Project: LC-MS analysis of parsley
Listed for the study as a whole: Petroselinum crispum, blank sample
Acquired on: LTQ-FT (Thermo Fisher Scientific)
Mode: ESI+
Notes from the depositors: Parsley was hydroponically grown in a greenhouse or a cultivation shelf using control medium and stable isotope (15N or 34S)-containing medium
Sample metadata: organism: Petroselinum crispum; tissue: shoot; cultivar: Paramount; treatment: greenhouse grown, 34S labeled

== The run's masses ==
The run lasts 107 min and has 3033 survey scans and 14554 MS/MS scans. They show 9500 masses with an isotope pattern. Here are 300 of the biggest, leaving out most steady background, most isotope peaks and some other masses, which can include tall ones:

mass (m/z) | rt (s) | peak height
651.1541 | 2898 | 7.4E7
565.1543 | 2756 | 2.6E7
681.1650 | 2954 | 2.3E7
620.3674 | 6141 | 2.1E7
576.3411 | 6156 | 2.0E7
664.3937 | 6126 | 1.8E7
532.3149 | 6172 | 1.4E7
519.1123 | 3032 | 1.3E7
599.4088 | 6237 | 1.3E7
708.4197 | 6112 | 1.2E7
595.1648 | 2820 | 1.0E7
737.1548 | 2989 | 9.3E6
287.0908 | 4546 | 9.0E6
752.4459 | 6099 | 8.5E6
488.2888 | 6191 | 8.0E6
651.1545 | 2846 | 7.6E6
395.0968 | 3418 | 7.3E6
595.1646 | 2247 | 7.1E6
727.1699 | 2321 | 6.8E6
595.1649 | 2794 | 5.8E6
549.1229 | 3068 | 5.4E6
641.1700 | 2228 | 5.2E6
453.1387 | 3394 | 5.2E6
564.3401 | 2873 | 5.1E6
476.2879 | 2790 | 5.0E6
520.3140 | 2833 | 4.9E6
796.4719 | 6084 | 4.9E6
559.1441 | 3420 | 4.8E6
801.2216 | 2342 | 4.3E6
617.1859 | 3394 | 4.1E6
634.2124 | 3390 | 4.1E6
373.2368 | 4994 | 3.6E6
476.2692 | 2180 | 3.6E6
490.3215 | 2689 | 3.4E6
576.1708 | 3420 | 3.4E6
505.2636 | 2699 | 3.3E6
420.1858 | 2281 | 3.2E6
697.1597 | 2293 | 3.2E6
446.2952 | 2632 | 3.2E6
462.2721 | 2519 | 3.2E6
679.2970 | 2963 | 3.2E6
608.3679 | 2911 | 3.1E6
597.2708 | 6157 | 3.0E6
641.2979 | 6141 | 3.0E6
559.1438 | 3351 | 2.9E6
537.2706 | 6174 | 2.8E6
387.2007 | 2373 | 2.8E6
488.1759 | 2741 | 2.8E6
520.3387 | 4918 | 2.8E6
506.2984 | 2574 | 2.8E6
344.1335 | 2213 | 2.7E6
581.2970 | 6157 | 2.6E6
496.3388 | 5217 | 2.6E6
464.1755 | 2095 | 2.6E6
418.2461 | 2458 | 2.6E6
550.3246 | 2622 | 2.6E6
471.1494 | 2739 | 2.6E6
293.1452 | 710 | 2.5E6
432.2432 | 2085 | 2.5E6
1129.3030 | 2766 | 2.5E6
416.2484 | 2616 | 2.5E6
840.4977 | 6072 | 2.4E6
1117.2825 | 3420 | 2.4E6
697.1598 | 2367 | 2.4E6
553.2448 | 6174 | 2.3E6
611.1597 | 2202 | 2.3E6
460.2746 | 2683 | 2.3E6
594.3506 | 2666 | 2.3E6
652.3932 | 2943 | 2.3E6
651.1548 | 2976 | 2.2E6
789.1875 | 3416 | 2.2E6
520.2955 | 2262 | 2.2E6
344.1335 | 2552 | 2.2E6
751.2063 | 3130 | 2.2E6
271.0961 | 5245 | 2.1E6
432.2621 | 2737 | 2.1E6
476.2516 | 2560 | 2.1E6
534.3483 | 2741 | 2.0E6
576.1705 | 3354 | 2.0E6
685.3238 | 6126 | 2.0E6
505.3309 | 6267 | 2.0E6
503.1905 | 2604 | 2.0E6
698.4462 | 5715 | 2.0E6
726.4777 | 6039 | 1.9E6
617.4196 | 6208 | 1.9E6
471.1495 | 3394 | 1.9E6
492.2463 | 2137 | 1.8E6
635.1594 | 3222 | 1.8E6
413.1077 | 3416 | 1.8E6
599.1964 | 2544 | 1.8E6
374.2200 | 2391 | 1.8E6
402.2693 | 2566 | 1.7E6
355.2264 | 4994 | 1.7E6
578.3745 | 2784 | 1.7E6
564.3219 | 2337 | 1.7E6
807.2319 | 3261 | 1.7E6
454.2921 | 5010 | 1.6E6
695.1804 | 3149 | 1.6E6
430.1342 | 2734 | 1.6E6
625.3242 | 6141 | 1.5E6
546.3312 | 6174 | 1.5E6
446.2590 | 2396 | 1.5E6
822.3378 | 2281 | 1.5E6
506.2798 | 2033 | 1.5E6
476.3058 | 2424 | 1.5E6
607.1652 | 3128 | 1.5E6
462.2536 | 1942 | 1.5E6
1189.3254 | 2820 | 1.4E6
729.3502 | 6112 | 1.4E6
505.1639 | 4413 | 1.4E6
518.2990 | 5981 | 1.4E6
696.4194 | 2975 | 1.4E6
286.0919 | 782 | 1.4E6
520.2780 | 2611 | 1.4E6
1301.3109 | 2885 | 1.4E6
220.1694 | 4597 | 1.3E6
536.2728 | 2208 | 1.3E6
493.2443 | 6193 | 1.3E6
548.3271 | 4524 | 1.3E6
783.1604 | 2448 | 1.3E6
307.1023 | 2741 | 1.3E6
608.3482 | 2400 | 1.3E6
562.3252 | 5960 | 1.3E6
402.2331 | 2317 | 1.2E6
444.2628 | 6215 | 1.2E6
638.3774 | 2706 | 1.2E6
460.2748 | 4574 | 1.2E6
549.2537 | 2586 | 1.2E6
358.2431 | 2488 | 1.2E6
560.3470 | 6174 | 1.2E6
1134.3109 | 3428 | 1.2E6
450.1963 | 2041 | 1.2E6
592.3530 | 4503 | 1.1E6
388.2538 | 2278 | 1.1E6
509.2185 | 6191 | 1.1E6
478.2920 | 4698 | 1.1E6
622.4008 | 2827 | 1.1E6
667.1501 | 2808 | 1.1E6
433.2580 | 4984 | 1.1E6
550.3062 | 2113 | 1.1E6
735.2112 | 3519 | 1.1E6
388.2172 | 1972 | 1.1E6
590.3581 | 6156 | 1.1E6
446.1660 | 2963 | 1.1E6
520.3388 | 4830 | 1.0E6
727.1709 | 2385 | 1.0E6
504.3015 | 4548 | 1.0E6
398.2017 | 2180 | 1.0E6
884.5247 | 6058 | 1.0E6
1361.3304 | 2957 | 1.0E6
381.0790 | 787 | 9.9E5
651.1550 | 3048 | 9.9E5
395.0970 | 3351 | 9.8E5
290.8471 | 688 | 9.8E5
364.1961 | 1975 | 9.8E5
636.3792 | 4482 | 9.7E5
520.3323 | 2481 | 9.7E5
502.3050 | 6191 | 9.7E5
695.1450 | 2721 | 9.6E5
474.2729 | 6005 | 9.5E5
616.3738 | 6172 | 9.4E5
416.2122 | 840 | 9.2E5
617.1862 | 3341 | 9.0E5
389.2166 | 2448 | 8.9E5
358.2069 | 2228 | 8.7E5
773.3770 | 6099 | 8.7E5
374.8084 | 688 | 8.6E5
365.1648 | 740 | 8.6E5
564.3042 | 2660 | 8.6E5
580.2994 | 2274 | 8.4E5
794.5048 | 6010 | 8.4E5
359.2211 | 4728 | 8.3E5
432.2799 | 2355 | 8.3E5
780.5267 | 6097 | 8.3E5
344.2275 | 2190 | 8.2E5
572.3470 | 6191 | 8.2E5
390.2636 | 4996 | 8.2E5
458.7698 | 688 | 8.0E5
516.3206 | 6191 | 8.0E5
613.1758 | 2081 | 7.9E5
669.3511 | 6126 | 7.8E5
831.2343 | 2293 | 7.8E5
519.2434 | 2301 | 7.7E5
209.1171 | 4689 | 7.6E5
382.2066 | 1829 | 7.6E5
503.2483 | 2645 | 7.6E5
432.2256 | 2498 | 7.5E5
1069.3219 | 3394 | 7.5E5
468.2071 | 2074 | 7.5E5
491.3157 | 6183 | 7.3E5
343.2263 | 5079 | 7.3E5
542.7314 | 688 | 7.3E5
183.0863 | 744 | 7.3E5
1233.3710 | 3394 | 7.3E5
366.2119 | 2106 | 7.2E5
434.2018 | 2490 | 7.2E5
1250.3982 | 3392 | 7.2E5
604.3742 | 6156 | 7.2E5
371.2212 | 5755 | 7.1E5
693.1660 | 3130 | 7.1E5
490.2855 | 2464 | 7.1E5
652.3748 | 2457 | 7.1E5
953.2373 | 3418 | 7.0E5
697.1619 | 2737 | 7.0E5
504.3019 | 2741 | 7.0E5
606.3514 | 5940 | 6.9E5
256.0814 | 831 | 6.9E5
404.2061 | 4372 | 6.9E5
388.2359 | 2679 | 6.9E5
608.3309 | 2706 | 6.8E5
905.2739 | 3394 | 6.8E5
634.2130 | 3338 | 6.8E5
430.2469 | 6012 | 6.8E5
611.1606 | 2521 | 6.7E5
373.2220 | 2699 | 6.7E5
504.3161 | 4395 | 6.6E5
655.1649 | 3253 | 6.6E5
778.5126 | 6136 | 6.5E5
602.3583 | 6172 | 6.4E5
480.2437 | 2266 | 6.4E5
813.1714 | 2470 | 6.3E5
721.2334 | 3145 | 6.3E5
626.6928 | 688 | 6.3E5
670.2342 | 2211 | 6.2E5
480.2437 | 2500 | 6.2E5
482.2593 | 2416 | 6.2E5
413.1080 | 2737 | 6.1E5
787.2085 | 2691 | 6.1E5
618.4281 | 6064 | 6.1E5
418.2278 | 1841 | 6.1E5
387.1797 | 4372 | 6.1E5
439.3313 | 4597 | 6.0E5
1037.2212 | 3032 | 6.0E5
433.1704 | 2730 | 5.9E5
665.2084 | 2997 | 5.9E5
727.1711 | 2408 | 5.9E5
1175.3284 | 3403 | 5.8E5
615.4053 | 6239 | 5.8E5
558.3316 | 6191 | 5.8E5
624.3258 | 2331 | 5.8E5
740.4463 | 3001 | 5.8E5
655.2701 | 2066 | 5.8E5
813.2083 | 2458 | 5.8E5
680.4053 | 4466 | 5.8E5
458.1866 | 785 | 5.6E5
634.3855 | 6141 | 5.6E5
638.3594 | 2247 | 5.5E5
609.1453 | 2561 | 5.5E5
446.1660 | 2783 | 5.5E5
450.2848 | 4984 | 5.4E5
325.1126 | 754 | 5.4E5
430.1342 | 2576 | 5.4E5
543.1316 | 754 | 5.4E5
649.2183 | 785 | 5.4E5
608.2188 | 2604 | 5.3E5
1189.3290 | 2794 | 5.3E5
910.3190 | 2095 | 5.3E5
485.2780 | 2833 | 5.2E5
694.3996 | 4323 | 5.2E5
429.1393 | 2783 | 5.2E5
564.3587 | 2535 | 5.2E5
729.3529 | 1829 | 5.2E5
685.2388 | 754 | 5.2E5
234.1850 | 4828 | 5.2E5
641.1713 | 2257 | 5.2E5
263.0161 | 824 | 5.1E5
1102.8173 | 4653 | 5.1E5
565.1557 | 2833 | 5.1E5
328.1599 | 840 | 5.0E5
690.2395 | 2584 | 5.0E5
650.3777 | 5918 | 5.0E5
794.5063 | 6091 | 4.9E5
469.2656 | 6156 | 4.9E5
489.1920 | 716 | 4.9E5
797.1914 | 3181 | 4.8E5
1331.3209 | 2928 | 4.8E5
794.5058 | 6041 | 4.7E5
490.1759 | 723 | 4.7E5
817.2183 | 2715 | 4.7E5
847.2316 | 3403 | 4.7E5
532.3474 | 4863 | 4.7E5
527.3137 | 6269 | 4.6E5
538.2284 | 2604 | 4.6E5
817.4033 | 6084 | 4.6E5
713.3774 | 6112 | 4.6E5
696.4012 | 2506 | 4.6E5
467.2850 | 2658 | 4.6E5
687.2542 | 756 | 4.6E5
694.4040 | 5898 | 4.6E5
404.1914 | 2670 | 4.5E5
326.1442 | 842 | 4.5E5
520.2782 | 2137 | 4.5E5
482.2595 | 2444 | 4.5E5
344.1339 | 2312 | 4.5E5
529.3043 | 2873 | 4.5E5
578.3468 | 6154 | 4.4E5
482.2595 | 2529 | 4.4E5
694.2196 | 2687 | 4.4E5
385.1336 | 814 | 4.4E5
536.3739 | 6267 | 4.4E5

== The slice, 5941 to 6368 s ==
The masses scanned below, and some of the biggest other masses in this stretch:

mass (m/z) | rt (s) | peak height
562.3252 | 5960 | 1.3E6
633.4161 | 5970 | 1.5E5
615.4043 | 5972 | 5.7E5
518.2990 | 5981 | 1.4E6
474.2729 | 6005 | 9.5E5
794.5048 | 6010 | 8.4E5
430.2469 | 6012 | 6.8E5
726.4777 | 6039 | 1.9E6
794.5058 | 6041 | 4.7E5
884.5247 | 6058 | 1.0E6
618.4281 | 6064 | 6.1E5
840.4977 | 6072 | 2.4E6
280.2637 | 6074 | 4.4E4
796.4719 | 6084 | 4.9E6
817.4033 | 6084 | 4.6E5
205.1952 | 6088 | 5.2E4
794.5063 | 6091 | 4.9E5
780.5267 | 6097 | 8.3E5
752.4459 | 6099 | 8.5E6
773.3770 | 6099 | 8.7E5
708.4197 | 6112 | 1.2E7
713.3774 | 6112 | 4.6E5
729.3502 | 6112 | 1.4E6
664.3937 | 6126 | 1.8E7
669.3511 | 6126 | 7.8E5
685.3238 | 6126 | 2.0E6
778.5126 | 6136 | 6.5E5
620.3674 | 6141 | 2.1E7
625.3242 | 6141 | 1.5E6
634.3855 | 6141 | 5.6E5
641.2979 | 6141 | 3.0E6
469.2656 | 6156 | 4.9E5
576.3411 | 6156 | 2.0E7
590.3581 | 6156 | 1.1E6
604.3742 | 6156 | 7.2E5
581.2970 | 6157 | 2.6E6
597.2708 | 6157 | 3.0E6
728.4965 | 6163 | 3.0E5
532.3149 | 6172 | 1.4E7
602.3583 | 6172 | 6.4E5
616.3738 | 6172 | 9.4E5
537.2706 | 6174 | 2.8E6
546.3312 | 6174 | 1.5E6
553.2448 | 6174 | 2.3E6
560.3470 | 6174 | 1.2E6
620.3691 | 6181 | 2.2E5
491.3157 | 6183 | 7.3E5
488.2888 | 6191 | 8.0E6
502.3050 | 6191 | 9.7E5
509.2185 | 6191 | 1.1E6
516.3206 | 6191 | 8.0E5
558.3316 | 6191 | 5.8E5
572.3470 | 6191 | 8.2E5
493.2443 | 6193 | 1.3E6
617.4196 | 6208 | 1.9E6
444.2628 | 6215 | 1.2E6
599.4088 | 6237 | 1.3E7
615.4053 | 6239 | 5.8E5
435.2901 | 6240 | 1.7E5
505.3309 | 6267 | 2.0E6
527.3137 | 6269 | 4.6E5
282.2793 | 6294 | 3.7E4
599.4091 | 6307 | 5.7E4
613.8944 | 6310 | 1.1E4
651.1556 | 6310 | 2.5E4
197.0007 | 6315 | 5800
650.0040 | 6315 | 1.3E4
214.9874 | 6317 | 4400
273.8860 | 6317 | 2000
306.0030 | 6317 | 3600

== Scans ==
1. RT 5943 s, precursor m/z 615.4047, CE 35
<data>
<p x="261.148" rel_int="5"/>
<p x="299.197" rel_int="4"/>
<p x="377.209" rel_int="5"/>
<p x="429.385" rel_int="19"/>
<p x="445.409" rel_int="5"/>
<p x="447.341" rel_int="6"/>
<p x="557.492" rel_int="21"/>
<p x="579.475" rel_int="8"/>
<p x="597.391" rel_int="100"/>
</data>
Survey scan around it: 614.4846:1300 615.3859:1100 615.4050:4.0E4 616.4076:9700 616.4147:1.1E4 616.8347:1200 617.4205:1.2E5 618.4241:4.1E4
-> Ranked ion formulas (unconfirmed): C32H59N2O7S+, score 0.28.

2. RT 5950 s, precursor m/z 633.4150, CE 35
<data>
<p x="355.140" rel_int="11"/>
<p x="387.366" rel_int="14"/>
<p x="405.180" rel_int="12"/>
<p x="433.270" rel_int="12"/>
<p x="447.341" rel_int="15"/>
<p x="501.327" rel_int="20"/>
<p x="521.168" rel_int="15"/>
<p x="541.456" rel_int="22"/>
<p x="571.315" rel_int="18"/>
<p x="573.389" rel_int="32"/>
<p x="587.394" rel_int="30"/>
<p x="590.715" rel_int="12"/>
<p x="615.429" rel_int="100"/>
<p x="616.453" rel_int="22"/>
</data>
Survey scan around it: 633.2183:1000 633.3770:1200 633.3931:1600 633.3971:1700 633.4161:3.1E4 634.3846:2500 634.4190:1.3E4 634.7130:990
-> Ion formula probably C40H57O6+. Much of the strong signal is not assigned to this ion.

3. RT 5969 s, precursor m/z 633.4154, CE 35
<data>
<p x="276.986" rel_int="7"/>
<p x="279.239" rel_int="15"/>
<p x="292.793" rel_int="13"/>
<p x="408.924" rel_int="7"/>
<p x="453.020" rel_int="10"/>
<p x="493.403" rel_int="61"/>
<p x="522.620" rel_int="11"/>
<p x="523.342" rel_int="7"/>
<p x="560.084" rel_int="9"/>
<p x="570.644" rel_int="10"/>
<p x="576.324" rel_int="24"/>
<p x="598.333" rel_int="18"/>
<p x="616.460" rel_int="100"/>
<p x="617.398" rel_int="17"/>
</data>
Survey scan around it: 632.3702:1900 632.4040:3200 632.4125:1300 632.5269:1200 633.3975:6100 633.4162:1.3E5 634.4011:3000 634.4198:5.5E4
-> Ion formula probably C40H57O6+. A better scan would help confirm this. Much of the strong signal is not assigned to this ion.

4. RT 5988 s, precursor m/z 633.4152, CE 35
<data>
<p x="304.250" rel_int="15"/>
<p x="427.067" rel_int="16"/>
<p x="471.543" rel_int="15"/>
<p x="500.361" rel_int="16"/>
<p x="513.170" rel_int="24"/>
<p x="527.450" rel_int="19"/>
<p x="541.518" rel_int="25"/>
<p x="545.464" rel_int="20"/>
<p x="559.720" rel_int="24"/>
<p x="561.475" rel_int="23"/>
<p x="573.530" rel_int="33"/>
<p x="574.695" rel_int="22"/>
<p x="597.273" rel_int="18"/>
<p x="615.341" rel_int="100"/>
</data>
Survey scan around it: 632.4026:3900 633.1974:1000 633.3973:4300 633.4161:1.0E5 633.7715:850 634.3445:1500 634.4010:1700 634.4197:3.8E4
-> Ion formula probably C40H57O6+. A better scan would help confirm this. Much of the strong signal is not assigned to this ion.

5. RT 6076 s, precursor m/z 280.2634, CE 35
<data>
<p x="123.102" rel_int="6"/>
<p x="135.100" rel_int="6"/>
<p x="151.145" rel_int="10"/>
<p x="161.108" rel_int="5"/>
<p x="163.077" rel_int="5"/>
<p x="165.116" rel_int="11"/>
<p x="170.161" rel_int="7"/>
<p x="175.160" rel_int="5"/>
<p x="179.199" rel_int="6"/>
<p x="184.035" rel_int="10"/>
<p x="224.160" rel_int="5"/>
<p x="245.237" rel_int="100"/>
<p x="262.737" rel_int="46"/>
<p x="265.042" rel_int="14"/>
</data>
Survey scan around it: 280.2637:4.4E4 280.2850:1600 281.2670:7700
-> The ion is C18H34NO+. A better scan would help confirm this. Much of the strong signal is not assigned to this ion.

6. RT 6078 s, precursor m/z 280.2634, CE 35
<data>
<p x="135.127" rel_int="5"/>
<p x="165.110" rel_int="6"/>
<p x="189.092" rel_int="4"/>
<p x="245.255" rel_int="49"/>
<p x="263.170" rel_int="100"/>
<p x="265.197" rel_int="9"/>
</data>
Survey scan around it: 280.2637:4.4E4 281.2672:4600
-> The ion is C18H34NO+. A better scan would help confirm this. Much of the strong signal is not assigned to this ion.

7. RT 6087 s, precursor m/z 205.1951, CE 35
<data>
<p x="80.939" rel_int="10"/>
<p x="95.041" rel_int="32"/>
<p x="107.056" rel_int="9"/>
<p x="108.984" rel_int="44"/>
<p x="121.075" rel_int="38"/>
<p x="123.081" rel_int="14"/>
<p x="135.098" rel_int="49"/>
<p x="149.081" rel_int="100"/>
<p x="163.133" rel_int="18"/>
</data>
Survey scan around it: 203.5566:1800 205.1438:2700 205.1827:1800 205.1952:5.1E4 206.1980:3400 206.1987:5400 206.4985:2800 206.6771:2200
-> Not annotated.

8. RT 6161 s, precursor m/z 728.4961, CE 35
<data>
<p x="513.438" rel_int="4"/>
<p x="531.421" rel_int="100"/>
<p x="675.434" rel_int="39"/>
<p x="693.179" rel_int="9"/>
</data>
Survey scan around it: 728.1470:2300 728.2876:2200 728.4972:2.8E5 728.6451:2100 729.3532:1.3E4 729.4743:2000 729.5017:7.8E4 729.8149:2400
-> Ranked ion formulas (unconfirmed): C39H70NO11+, score 0.12.

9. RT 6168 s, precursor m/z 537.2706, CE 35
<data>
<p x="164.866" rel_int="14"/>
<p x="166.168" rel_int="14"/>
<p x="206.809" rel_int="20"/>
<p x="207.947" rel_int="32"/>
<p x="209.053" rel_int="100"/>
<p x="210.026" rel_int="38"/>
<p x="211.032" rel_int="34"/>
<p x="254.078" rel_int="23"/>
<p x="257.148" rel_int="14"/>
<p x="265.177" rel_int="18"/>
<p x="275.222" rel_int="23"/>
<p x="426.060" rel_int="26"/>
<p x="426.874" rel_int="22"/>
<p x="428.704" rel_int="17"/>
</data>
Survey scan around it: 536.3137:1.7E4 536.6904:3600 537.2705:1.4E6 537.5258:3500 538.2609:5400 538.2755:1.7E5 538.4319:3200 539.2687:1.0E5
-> Ranked ion formulas (unconfirmed): C23H46N4O4PS2+, score 0.21.

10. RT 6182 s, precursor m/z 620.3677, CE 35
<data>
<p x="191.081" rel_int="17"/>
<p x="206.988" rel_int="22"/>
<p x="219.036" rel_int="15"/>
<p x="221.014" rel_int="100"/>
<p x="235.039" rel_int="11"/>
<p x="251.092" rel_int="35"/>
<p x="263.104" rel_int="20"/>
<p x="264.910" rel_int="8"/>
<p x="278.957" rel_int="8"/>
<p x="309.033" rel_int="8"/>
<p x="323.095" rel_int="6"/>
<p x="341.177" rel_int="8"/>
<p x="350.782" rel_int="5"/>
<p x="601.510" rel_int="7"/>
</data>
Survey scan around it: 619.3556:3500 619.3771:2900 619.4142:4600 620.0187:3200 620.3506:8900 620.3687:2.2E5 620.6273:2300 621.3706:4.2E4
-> Ranked ion formulas (unconfirmed): C29H55N3O9P+, score 0.09.

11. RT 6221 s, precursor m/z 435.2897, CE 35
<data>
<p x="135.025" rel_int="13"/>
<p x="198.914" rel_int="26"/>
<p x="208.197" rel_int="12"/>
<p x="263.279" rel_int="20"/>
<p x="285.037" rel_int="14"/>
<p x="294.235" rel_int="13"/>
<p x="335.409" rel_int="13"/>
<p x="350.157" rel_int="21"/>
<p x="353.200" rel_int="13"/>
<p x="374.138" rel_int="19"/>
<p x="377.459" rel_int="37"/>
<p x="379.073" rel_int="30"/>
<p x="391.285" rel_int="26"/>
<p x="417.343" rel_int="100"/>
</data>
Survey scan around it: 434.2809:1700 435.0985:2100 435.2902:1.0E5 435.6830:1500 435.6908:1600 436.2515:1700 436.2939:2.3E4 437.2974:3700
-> Ion formula probably C29H39O3+. A better scan would help confirm this. Much of the strong signal is not assigned to this ion.

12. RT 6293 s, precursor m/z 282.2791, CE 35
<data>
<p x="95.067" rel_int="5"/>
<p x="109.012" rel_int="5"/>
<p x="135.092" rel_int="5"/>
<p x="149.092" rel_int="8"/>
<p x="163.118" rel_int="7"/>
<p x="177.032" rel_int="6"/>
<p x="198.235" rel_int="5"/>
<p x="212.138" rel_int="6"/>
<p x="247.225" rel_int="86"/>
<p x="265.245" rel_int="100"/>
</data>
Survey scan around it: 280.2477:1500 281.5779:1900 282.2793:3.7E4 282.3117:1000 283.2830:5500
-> Ion formula probably C18H36NO+. Much of the strong signal is not assigned to this ion.

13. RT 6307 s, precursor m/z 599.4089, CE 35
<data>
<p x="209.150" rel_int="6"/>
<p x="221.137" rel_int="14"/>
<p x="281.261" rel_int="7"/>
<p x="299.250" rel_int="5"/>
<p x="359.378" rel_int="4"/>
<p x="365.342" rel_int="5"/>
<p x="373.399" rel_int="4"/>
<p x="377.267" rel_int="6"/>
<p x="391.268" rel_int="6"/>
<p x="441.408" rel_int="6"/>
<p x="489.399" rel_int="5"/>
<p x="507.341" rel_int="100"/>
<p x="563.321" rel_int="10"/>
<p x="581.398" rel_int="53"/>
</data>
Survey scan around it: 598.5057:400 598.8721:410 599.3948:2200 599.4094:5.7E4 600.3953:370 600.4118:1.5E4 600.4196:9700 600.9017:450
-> Mass differences fit H2O to 581.398. Ranked ion formulas (unconfirmed): C32H59N2O6S+, score 0.15.

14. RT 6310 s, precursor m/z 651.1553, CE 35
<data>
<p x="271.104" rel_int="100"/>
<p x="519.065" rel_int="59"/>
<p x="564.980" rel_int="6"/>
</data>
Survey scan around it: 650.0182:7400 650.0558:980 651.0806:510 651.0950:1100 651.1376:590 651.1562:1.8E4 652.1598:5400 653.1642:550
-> The ion is C29H31O17+. A better scan would help confirm this.

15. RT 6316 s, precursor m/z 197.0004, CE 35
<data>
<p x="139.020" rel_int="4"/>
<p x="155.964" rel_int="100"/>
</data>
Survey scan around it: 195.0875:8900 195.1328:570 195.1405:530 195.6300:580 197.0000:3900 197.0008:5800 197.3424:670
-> Reads as inorganic or metal-containing ion.

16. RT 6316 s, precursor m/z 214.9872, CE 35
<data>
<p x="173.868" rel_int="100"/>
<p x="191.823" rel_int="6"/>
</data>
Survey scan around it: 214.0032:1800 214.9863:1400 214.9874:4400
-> Reads as inorganic or metal-containing ion.

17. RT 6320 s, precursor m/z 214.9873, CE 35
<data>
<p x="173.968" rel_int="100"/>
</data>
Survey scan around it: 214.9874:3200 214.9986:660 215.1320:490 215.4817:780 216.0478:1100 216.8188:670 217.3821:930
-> Reads as inorganic or metal-containing ion.

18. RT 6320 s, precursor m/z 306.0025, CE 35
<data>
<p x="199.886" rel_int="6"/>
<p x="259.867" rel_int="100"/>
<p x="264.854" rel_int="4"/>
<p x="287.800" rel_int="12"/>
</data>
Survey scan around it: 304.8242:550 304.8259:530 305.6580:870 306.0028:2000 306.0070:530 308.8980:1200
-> Reads as inorganic or metal-containing ion.

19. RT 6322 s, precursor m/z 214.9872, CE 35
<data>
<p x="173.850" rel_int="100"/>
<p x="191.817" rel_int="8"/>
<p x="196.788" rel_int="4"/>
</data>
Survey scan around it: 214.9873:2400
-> Reads as inorganic or metal-containing ion.

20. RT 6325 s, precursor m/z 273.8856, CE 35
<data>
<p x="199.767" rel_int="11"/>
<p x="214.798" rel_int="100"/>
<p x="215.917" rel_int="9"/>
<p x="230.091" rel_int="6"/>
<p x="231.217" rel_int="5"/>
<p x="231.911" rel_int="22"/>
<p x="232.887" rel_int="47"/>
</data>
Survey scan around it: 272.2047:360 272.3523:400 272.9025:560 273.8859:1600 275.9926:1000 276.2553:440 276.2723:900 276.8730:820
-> Reads as inorganic or metal-containing ion.

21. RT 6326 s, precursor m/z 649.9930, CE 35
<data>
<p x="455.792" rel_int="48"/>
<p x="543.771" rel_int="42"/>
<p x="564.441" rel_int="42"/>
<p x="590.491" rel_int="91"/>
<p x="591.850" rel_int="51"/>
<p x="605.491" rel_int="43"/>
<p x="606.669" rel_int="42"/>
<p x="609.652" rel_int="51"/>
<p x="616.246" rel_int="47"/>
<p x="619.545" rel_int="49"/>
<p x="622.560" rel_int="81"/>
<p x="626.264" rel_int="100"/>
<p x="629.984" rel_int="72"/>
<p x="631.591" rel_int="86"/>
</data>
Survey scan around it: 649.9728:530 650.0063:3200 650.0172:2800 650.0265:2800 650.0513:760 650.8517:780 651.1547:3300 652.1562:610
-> Reads as inorganic or metal-containing ion.

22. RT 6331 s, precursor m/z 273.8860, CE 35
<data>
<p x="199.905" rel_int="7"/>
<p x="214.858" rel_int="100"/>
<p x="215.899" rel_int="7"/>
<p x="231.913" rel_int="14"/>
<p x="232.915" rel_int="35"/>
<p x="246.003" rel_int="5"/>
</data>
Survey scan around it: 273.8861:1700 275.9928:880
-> Reads as inorganic or metal-containing ion.

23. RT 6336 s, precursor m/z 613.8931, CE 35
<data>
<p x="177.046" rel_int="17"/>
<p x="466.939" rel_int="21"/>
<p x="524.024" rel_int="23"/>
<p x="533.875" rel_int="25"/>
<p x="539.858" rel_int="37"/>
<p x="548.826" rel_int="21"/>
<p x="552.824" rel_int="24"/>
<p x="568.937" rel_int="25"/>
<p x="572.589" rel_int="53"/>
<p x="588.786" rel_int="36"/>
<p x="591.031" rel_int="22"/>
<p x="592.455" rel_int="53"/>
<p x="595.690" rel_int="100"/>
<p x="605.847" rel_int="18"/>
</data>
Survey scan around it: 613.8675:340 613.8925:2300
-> Reads as inorganic or metal-containing ion.

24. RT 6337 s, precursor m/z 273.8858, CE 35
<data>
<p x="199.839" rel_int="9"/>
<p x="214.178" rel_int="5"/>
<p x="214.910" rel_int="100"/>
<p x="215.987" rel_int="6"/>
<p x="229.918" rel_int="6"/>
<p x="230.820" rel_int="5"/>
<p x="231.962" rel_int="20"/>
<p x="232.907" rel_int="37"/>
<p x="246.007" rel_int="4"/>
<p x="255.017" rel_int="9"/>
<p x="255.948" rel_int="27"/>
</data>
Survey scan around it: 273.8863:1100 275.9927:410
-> Reads as inorganic or metal-containing ion.

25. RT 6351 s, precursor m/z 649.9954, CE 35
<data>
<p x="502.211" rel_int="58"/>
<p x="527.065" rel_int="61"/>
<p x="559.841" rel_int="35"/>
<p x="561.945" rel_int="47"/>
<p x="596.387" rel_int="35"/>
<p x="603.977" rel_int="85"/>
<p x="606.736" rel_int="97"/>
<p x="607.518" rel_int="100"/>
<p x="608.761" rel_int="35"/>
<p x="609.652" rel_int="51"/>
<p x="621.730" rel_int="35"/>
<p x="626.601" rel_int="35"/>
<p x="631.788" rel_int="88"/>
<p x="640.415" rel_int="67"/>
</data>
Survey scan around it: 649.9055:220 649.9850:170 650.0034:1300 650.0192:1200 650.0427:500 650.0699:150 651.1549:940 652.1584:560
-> Reads as inorganic or metal-containing ion.

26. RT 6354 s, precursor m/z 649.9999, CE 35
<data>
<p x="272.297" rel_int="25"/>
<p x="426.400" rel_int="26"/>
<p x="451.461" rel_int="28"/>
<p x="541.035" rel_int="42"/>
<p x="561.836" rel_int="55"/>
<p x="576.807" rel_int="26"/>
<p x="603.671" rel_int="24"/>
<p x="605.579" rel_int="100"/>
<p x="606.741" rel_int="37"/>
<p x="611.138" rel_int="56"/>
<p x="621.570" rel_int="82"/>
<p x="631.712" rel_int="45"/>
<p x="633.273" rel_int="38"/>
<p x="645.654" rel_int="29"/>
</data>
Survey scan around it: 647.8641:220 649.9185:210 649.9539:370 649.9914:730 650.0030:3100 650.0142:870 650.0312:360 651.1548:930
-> Reads as inorganic or metal-containing ion.

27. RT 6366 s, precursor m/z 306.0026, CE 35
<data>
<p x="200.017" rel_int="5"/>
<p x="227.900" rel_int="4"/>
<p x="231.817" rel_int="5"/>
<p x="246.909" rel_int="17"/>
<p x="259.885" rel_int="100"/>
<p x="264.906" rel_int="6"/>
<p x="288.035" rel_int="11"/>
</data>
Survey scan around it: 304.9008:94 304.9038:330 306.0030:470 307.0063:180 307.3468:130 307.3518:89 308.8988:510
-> Reads as inorganic or metal-containing ion.

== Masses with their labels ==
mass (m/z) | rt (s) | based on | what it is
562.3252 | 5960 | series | probably an ethoxylated polymer, in a series 44.026 Da apart in neutral mass
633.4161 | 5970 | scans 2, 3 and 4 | tentatively C40H57O6+ (the spectrum may be mixed)
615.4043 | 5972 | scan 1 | not assigned
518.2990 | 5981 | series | probably an ethoxylated polymer, in a series 44.026 Da apart in neutral mass
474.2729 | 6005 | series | probably an ethoxylated polymer, in a series 44.026 Da apart in neutral mass
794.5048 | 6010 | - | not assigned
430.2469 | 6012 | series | probably an ethoxylated polymer, in a series 44.026 Da apart in neutral mass
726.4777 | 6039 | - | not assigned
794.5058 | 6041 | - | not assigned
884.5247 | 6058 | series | probably an ethoxylated polymer, in a series 44.026 Da apart in neutral mass
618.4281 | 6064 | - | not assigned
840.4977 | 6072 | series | probably an ethoxylated polymer, in a series 44.026 Da apart in neutral mass
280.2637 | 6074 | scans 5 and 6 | probably C18H34NO+ (the spectrum may be mixed)
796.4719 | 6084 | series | probably an ethoxylated polymer, in a series 44.026 Da apart in neutral mass
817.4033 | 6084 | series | probably an ethoxylated polymer, in a series 44.026 Da apart in neutral mass
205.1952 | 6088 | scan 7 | not assigned
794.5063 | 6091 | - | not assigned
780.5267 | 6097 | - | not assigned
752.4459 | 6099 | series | probably an ethoxylated polymer, in a series 44.026 Da apart in neutral mass
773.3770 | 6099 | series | probably an ethoxylated polymer, in a series 44.026 Da apart in neutral mass
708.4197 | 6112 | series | probably an ethoxylated polymer, in a series 44.026 Da apart in neutral mass
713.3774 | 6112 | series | probably an ethoxylated polymer, in a series 44.026 Da apart in neutral mass
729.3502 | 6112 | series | probably an ethoxylated polymer, in a series 44.026 Da apart in neutral mass
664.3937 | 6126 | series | probably an ethoxylated polymer, in a series 44.026 Da apart in neutral mass
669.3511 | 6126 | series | probably an ethoxylated polymer, in a series 44.026 Da apart in neutral mass
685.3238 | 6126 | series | probably an ethoxylated polymer, in a series 44.026 Da apart in neutral mass
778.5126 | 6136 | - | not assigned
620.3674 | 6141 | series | probably an ethoxylated polymer, in a series 44.026 Da apart in neutral mass
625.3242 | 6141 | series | probably an ethoxylated polymer, in a series 44.026 Da apart in neutral mass
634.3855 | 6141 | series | probably an ethoxylated polymer, in a series 44.026 Da apart in neutral mass
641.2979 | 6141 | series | probably an ethoxylated polymer, in a series 44.026 Da apart in neutral mass
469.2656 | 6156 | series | probably an ethoxylated polymer, in a series 44.026 Da apart in neutral mass
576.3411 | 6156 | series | probably an ethoxylated polymer, in a series 44.026 Da apart in neutral mass
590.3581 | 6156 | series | probably an ethoxylated polymer, in a series 44.026 Da apart in neutral mass
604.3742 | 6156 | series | probably an ethoxylated polymer, in a series 44.026 Da apart in neutral mass
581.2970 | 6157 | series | probably an ethoxylated polymer, in a series 44.026 Da apart in neutral mass
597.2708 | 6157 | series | probably an ethoxylated polymer, in a series 44.026 Da apart in neutral mass
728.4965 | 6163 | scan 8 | not assigned
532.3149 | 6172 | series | probably an ethoxylated polymer, in a series 44.026 Da apart in neutral mass
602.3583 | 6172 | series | probably an ethoxylated polymer, in a series 44.026 Da apart in neutral mass
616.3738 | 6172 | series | probably an ethoxylated polymer, in a series 44.026 Da apart in neutral mass
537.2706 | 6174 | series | probably an ethoxylated polymer, in a series 44.026 Da apart in neutral mass
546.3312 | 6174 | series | probably an ethoxylated polymer, in a series 44.026 Da apart in neutral mass
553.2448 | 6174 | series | probably an ethoxylated polymer, in a series 44.026 Da apart in neutral mass
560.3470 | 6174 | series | probably an ethoxylated polymer, in a series 44.026 Da apart in neutral mass
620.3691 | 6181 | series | probably an ethoxylated polymer, in a series 44.026 Da apart in neutral mass
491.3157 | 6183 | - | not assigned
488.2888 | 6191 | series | probably an ethoxylated polymer, in a series 44.026 Da apart in neutral mass
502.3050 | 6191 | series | probably an ethoxylated polymer, in a series 44.026 Da apart in neutral mass
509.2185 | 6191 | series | probably an ethoxylated polymer, in a series 44.026 Da apart in neutral mass
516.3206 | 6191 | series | probably an ethoxylated polymer, in a series 44.026 Da apart in neutral mass
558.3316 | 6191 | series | probably an ethoxylated polymer, in a series 44.026 Da apart in neutral mass
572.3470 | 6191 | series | probably an ethoxylated polymer, in a series 44.026 Da apart in neutral mass
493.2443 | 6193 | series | probably an ethoxylated polymer, in a series 44.026 Da apart in neutral mass
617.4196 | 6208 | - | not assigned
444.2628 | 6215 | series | probably an ethoxylated polymer, in a series 44.026 Da apart in neutral mass
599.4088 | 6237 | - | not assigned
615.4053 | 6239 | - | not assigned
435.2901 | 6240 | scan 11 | tentatively C29H39O3+ (the spectrum may be mixed)
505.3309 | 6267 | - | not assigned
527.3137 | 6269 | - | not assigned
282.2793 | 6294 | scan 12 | tentatively C18H36NO+ (the spectrum may be mixed)
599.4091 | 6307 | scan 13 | not assigned
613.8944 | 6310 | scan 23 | probably an inorganic or metal-containing ion
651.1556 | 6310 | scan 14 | probably C29H31O17+
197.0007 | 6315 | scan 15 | probably an inorganic or metal-containing ion
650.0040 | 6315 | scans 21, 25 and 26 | probably an inorganic or metal-containing ion
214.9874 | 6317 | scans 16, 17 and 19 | probably an inorganic or metal-containing ion
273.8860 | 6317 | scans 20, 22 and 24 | probably an inorganic or metal-containing ion
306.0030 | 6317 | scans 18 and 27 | probably an inorganic or metal-containing ion